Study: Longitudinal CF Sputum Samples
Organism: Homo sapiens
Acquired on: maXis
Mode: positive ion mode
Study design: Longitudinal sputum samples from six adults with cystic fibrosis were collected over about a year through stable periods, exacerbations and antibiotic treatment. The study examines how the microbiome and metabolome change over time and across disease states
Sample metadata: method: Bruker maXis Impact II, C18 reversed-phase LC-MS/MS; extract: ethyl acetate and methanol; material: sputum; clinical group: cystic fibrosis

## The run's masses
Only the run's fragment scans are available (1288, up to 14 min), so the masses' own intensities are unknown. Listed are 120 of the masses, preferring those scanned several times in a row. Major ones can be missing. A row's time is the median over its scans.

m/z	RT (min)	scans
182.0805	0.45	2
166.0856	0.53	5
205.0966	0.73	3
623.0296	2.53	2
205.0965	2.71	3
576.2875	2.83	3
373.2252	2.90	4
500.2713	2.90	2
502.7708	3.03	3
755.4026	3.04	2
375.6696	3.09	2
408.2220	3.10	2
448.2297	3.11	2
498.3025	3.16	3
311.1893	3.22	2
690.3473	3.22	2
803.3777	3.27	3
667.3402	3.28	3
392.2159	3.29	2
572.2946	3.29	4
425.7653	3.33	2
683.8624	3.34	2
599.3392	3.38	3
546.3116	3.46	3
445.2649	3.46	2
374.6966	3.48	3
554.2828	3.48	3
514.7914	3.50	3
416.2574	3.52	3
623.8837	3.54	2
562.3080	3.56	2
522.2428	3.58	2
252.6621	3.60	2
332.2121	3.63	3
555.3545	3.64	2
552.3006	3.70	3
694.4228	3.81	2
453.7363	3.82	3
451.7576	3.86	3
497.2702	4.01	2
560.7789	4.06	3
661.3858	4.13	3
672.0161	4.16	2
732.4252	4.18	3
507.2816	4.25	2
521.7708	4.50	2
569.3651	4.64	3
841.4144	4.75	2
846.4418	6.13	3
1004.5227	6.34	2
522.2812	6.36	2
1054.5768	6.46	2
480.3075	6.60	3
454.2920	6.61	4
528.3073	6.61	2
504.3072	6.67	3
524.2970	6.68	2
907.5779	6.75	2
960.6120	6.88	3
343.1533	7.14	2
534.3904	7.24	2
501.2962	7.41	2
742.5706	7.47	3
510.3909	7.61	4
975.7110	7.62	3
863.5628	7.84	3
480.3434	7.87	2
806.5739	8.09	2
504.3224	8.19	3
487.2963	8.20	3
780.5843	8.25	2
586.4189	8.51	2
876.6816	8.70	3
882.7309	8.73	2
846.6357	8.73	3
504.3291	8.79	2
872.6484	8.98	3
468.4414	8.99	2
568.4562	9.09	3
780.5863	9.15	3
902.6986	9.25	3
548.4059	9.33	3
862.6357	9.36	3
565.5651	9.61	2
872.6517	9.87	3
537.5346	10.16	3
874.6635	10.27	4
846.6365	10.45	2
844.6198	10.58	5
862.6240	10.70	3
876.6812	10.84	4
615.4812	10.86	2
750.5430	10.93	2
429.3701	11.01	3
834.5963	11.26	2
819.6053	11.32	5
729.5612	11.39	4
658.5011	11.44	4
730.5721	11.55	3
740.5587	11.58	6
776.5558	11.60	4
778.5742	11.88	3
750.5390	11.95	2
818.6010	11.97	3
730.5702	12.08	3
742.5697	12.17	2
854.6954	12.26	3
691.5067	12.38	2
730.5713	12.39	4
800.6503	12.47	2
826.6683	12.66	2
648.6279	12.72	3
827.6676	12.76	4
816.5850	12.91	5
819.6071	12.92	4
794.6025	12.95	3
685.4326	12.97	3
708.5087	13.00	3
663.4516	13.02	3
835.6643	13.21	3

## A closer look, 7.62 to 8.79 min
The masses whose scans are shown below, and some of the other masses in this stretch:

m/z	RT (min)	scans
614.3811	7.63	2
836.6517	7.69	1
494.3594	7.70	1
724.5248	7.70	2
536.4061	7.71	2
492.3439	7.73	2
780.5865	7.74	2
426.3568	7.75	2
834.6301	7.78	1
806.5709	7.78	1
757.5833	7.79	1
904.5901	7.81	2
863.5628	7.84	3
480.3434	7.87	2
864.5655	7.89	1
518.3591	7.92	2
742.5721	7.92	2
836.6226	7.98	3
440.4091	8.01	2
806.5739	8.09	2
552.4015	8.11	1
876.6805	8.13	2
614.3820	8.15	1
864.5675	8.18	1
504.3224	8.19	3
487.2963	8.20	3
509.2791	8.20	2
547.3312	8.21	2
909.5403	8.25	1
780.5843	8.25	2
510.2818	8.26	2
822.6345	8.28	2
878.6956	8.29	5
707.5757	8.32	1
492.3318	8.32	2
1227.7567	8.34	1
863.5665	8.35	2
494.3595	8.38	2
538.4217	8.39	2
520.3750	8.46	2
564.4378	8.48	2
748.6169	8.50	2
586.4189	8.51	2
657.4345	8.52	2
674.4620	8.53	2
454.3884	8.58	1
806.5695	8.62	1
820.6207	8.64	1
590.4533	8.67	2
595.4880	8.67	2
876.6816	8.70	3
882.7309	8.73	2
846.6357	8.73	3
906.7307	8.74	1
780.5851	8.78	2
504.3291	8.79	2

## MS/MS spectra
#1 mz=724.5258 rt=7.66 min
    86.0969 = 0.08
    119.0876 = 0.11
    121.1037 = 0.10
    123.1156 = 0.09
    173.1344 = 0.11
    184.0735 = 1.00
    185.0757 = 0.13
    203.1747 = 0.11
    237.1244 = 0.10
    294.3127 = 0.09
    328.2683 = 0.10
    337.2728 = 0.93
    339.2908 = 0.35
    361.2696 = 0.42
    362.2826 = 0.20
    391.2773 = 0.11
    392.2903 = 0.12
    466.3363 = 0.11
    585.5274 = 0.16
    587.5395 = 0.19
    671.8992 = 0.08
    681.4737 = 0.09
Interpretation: Tentative composition C41H75NO7P+. Class: Glycerophospholipids.
Peaks: 86.0969 C5H12N+; 123.1156 C9H15+; 237.1244 C10H22O4P+; 294.3127 C20H40N+; 337.2728 C21H37O3+; 339.2908 C24H37N+•; 361.2696 C23H37O3+; 362.2826 C26H36N+; 587.5395 C39H71O3+

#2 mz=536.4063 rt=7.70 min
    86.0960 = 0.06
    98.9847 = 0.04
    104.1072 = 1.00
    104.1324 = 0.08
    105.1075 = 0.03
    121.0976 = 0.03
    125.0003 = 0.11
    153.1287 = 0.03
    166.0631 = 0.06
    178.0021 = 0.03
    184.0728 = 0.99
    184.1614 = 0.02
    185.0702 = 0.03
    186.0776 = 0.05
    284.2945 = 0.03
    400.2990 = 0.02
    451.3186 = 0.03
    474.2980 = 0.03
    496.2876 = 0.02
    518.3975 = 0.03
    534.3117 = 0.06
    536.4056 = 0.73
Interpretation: A weak lead: LPC O-20:1, C28H58NO6P, [M+H]+.
Peaks: 86.0960 C5H12N+; 104.1072 C5H14NO+; 536.4056 C28H59NO6P+ precursor

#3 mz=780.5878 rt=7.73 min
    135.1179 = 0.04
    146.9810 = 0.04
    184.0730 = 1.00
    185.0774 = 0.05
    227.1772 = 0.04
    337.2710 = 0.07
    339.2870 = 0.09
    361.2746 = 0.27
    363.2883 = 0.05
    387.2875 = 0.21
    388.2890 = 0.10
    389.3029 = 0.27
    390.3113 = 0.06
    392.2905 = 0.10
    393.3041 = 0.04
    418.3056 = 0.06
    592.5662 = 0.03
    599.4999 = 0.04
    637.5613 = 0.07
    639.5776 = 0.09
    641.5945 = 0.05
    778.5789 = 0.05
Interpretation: Tentative composition C45H83NO7P+.
Peaks: 337.2710 C21H37O3+; 339.2870 C21H39O3+; 361.2746 C26H35N+•; 363.2883 C23H39O3+; 387.2875 C25H39O3+; 389.3029 C25H41O3+; 639.5776 C40H80O3P+

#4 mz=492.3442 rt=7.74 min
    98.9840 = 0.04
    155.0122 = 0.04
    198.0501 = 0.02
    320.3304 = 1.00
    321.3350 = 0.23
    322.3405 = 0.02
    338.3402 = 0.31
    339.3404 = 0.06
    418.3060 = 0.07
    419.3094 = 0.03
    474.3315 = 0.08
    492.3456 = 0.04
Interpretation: Likely the lipid LPE O-20:2 (C25H50NO6P, [M+H]+).
Peaks: 320.3304 C22H42N+; 338.3402 C22H44NO+; 418.3060 C22H45NO4P+; 474.3315 C25H49NO5P+; 492.3456 C25H51NO6P+ precursor

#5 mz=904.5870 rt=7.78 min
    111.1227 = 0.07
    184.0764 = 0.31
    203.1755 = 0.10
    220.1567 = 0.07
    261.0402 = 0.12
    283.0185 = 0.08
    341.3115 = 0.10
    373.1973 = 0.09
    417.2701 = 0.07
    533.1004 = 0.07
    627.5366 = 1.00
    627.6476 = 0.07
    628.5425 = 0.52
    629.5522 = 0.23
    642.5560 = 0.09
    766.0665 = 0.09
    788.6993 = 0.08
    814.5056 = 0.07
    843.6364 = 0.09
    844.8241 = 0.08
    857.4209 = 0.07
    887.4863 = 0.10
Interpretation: Tentative composition C47H87NO13P+. Class: Glycerophospholipids.
Peaks: 283.0185 C8H12O9P+

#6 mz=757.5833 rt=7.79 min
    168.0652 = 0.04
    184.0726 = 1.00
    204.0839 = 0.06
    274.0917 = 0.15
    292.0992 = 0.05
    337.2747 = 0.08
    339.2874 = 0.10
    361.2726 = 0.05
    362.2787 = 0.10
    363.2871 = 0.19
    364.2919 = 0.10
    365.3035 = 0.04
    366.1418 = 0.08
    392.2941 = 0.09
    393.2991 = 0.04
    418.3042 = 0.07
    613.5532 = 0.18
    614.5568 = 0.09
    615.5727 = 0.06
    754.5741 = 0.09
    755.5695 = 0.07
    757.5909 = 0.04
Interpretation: A weak lead: SM 37:3;O3, C42H81N2O7P, [M+H]+.
Peaks: 339.2874 C21H39O3+; 362.2787 C19H41NO3P+; 363.2871 C23H39O3+; 365.3035 C23H41O3+; 392.2941 C27H38NO+; 418.3042 C22H45NO4P+

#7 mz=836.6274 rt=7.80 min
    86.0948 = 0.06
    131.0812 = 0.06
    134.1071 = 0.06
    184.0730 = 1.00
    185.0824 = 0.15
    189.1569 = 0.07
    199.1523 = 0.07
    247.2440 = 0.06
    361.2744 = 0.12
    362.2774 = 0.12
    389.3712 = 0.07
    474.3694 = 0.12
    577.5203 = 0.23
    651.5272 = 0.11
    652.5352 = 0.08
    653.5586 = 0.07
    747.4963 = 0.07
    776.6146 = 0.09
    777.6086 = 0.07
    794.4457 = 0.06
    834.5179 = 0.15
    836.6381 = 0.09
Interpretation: Tentative composition C47H92KNO6P+. This ion alone may not settle the call.
Peaks: 185.0824 C12H11NO+•; 362.2774 C23H38O3+•

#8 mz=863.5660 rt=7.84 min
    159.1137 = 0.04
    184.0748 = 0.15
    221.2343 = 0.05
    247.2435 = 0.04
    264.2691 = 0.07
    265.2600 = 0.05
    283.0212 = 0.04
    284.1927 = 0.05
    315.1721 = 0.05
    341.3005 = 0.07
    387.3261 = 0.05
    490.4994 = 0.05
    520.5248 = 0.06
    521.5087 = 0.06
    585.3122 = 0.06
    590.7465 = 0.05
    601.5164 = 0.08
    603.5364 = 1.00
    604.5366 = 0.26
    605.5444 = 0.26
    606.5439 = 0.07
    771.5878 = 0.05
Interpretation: Tentative composition C45H84O13P+. A better scan would help confirm this.

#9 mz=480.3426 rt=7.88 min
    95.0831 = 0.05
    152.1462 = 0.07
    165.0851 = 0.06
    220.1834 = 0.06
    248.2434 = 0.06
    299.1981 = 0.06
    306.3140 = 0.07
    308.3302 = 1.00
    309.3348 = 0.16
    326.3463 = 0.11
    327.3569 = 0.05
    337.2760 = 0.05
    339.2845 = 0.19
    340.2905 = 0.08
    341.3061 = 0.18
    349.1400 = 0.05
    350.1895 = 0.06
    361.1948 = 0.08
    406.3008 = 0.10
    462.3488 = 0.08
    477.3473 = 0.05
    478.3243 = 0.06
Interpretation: Tentative composition C24H51NO6P+.
Peaks: 299.1981 C13H32O5P+; 306.3140 C21H40N+; 308.3302 C21H42N+

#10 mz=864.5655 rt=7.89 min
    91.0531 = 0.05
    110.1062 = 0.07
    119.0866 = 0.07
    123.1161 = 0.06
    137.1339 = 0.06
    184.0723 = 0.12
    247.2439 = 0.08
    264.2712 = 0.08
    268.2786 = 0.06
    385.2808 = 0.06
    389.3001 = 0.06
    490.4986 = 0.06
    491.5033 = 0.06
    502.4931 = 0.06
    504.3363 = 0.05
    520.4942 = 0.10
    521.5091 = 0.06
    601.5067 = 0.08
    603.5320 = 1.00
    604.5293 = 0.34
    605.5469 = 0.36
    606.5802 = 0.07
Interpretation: A weak lead: PI 36:2, C45H83O13P, [M+H]+. What was isolated is the M+1 isotope of that ion.

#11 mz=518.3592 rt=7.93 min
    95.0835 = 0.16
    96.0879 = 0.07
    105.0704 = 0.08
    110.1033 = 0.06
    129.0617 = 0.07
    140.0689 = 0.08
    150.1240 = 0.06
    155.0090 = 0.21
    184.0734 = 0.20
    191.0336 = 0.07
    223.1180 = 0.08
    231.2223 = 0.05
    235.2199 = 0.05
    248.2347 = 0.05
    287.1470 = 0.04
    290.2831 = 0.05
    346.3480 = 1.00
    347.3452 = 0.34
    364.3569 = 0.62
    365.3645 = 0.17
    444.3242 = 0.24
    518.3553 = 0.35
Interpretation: Ion formula C27H53NO6P+; adduct and structure open.

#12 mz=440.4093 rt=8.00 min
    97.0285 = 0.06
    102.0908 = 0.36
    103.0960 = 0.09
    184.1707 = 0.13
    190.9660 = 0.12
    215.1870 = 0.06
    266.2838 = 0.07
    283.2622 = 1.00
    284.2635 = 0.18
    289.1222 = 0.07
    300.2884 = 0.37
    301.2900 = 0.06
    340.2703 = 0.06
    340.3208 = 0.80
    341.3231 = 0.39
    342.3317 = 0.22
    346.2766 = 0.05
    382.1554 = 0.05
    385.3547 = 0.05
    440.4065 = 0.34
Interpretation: Tentative composition C27H54NO3+. A better scan would help confirm this.
Peaks: 97.0285 C5H5O2+; 102.0908 C5H12NO+; 266.2838 C18H36N+; 283.2622 C18H35O2+; 300.2884 C18H38NO2+; 340.3208 C21H42NO2+; 440.4065 C27H54NO3+ precursor

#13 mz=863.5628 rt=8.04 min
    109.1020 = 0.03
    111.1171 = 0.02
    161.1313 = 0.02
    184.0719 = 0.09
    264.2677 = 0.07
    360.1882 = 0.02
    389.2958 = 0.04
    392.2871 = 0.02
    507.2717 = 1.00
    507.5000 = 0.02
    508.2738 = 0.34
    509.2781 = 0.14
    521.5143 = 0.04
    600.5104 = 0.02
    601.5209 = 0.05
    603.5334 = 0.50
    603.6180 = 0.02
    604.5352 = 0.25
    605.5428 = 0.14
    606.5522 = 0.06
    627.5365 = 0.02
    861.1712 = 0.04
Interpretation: Tentative composition C45H84O13P+.
Peaks: 507.2717 C24H44O9P+; 603.5334 C39H71O4+

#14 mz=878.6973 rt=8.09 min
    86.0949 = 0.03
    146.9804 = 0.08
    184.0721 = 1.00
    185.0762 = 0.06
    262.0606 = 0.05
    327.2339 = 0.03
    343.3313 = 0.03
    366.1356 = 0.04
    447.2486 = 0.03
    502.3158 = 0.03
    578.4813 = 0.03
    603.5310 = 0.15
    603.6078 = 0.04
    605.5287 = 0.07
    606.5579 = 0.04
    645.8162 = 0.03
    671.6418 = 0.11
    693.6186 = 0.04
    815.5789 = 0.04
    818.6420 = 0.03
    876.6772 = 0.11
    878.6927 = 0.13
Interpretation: Likely formula C52H96NO7P ([M+H]+, ion C52H97NO7P+). Class: Glycerophospholipids.
Peaks: 262.0606 C13H13NO3P+; 603.5310 C39H71O4+; 878.6927 C52H97NO7P+ precursor

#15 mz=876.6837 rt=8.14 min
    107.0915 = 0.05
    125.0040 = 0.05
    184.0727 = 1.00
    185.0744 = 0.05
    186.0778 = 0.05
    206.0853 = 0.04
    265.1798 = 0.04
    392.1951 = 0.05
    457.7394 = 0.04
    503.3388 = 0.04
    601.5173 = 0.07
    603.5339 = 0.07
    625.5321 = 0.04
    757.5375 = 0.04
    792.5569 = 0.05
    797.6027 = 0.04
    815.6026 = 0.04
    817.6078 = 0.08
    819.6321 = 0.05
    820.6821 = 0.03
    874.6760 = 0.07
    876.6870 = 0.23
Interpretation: Likely formula C52H94NO7P ([M+H]+, ion C52H95NO7P+). Class: Glycerophospholipids.
Peaks: 265.1798 C16H25O3+; 392.1951 C21H31NO4P+; 601.5173 C39H69O4+; 817.6078 C49H86O7P+; 876.6870 C52H95NO7P+ precursor

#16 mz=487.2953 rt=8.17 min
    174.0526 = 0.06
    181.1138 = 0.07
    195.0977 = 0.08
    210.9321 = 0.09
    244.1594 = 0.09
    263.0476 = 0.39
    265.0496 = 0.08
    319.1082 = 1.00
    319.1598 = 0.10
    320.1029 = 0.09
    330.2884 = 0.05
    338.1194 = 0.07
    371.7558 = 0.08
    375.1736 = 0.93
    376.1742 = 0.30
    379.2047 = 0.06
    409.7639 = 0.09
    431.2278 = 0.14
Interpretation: Tentative composition C29H44O4P+. A better scan would help confirm this.

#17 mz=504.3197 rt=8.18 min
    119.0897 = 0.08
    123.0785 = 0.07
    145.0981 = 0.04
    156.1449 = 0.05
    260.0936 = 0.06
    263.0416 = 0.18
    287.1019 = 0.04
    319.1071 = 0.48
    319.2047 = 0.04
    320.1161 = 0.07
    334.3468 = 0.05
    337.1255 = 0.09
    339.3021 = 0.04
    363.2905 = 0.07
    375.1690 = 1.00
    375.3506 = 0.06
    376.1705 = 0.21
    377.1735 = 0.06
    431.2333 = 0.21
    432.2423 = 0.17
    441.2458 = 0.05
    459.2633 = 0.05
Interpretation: [M+NH4]+ of C29H43O4P; best candidate, uncertain: CC(C)(C)c1cc2c(c(C(C)(C)C)c1)OP(=O)(O)Oc1c(cc(C(C)(C)C)cc1C(C)(C)C)C2.
Ranked candidates for C29H43O4P [M+NH4]+: CC(C)(C)c1cc2c(c(C(C)(C)C)c1)OP(=O)(O)Oc1c(cc(C(C)(C)C)cc1C(C)(C)C)C2, p=0.55; something else, p=0.45
Peaks: 319.1071 C17H20O4P+; 334.3468 C23H44N+; 339.3021 C25H39+; 375.1690 C21H28O4P+; 431.2333 C25H36O4P+; 432.2423 C25H37O4P+•; 459.2633 C27H40O4P+

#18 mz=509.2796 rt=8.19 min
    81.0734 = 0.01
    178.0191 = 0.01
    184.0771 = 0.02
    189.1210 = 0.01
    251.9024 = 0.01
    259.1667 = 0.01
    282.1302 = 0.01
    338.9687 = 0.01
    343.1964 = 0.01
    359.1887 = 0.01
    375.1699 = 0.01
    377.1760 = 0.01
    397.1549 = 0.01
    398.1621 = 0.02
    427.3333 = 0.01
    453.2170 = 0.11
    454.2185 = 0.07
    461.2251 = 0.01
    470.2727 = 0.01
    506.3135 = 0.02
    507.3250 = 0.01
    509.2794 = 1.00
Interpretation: Appears at about the same time as scan 17, and the two masses fit one molecule, C29H43O4P, as [M+NH4]+ there and [M+Na]+ here. The ion is then C29H43NaO4P+.

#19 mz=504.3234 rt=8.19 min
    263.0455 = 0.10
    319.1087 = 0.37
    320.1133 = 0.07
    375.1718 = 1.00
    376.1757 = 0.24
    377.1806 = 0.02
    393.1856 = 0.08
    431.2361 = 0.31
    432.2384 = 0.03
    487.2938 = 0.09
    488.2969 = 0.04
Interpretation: [M+NH4]+ of C29H43O4P; best candidate, uncertain: CC(C)(C)c1cc2c(c(C(C)(C)C)c1)OP(=O)(O)Oc1c(cc(C(C)(C)C)cc1C(C)(C)C)C2.
Ranked candidates for C29H43O4P [M+NH4]+: CC(C)(C)c1cc2c(c(C(C)(C)C)c1)OP(=O)(O)Oc1c(cc(C(C)(C)C)cc1C(C)(C)C)C2, p=0.60; something else, p=0.40
Peaks: 263.0455 C13H12O4P+; 319.1087 C17H20O4P+; 375.1718 C21H28O4P+; 487.2938 C29H44O4P+

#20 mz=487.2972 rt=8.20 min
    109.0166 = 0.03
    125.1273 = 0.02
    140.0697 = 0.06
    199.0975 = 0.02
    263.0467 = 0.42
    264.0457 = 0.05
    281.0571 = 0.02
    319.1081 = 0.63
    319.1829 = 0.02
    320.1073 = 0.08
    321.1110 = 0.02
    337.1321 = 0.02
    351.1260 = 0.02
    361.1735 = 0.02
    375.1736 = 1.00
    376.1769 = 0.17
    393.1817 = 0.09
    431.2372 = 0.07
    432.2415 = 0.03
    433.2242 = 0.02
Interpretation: Comes out with scan 17, and the two masses fit one molecule, C29H43O4P, as [M+NH4]+ there and [M+H]+ here. That would make the ion C29H44O4P+.

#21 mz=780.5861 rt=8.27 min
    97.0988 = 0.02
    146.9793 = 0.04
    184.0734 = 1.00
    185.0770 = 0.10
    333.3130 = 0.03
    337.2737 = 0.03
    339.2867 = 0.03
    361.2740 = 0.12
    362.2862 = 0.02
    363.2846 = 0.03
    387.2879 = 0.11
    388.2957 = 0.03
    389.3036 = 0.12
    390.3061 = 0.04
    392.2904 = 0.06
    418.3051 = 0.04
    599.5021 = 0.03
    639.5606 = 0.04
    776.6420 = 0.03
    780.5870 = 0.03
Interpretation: Tentative composition C45H83NO7P+.
Peaks: 387.2879 C25H39O3+; 389.3036 C25H41O3+; 418.3051 C22H45NO4P+; 780.5870 C45H83NO7P+ precursor

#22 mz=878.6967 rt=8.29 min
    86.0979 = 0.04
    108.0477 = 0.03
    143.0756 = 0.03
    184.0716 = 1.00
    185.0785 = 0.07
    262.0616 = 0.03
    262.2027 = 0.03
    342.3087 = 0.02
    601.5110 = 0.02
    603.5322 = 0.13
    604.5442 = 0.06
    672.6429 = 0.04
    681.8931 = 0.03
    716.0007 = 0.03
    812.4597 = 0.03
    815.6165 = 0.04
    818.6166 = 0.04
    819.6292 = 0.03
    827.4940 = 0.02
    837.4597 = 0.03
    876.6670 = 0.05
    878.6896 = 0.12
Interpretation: Likely the lipid PC O-44:5 (C52H96NO7P, [M+H]+).
Peaks: 603.5322 C39H71O4+; 878.6896 C52H97NO7P+ precursor

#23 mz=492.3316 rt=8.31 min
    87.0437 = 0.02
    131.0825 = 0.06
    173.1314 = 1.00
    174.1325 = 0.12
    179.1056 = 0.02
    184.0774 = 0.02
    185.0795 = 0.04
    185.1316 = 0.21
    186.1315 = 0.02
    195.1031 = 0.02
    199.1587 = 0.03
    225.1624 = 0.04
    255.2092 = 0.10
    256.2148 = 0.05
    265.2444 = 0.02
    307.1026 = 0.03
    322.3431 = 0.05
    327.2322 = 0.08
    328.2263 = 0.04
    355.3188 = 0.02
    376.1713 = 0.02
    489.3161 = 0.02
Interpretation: Likely formula C28H42O6 ([M+NH4]+, ion C28H46NO6+). Class: Prenol lipids.
Ranked candidates for C28H42O6 [M+NH4]+: CC(=O)OCCOCCOCCOC(=O)C1(C)CCCC2(C)c3ccc(C(C)C)cc3CCC12 (in silico), p=0.16; COC(=O)CCOCCOCCOC(=O)C1(C)CCCC2(C)c3ccc(C(C)C)cc3CCC12 (in silico), p=0.03; something else, p=0.81
Peaks: 173.1314 C13H17+; 185.0795 C9H13O4+; 185.1316 C14H17+; 255.2092 C19H27+; 328.2263 C21H30NO2+

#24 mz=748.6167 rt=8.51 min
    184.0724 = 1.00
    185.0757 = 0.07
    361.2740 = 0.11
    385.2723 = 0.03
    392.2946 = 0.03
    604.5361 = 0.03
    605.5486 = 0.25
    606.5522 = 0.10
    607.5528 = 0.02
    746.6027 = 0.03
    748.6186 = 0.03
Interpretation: Lipid: PC O-34:0 (C42H86NO7P, [M+H]+).
Peaks: 605.5486 C39H73O4+; 748.6186 C42H87NO7P+ precursor

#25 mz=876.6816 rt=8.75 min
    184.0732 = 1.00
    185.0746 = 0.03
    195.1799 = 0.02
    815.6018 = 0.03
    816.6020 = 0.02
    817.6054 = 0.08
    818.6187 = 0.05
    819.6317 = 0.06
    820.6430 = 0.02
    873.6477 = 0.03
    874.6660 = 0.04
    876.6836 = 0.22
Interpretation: Likely formula C52H94NO7P ([M+H]+, ion C52H95NO7P+). Class: Glycerophospholipids.
Peaks: 817.6054 C49H86O7P+; 876.6836 C52H95NO7P+ precursor

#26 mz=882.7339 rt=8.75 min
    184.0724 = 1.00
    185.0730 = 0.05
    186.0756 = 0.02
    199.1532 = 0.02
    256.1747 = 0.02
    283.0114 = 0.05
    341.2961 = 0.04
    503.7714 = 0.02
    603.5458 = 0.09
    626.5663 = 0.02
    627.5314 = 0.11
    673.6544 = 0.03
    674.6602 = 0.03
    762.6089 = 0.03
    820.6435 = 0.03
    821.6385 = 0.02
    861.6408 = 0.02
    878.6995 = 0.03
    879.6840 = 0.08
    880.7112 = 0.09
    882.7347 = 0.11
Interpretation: ether phosphatidylcholine; PC O-44:3; C52H100NO7P; [M+H]+.
Peaks: 603.5458 C36H76O4P+; 882.7347 C52H101NO7P+ precursor

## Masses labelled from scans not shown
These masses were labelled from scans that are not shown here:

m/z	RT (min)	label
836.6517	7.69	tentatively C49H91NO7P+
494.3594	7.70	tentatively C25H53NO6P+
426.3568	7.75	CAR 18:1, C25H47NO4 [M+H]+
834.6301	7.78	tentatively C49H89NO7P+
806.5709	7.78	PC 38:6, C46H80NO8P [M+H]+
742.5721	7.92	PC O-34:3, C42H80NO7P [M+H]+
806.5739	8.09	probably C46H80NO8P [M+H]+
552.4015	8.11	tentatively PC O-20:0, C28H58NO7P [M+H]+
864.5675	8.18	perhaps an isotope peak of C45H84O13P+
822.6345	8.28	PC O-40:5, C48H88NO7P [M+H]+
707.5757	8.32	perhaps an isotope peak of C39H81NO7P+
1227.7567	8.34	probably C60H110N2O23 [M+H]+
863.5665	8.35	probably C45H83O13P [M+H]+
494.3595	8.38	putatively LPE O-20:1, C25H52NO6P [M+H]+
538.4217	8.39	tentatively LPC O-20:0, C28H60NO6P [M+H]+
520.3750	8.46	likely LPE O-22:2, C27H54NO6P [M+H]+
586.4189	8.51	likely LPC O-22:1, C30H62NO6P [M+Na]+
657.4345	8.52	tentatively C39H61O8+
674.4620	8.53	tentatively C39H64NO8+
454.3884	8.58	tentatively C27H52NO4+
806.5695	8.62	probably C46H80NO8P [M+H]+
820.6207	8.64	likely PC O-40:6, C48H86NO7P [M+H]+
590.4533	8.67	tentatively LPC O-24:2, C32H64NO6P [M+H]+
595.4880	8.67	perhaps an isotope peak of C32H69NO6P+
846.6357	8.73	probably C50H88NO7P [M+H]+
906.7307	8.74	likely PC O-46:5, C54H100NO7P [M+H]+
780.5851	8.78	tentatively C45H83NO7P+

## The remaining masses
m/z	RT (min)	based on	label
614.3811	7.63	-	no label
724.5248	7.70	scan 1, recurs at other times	tentatively C41H75NO7P+ (perhaps background, or a peak's tail)
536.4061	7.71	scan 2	tentatively LPC O-20:1, C28H58NO6P [M+H]+
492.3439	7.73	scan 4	likely LPE O-20:2, C25H50NO6P [M+H]+
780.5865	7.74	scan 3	tentatively C45H83NO7P+
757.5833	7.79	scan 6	tentatively SM 37:3;O3, C42H81N2O7P [M+H]+
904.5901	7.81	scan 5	tentatively C47H87NO13P+
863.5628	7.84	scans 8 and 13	tentatively C45H84O13P+
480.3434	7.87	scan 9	tentatively C24H51NO6P+
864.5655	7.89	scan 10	perhaps an isotope peak of C45H84O13P+
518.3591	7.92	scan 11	probably C27H53NO6P+
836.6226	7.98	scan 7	tentatively C47H92KNO6P+
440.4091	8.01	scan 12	tentatively C27H54NO3+
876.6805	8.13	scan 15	probably C52H94NO7P [M+H]+
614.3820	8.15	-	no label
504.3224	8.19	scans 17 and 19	tentatively CC(C)(C)c1cc2c(c(C(C)(C)C)c1)OP(=O)(O)Oc1c(cc(C(C)(C)C)cc1C(C)(C)C)C2, C29H43O4P [M+NH4]+, usually a lab contaminant
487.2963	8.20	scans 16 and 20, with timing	probably [M+H]+ of the molecule that gives 504.3224 (C29H43O4P), usually a lab contaminant
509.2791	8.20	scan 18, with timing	probably [M+Na]+ of the molecule that gives 504.3224 (C29H43O4P), usually a lab contaminant
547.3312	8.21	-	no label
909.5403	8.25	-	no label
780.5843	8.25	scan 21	tentatively C45H83NO7P+
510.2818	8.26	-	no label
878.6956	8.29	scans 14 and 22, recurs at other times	likely PC O-44:5, C52H96NO7P [M+H]+ (perhaps background, or a peak's tail)
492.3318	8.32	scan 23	probably C28H42O6 [M+NH4]+
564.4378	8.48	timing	probably [M+H]+ of the molecule that gives 586.4189 (likely LPC O-22:1)
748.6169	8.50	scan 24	PC O-34:0, C42H86NO7P [M+H]+
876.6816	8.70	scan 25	probably C52H94NO7P [M+H]+
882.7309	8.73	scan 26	PC O-44:3, C52H100NO7P [M+H]+
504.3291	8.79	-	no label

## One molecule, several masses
- At 8.19 min, 3 masses probably come from one molecule, tentatively CC(C)(C)c1cc2c(c(C(C)(C)C)c1)OP(=O)(O)Oc1c(cc(C(C)(C)C)cc1C(C)(C)C)C2 (C29H43O4P), usually a lab contaminant: 504.3224 [M+NH4]+, 487.2963 [M+H]+ and 509.2791 [M+Na]+.
- At 8.51 min, 2 masses probably come from one molecule, likely LPC O-22:1 (C30H62NO6P): 586.4189 [M+Na]+ and 564.4378 [M+H]+.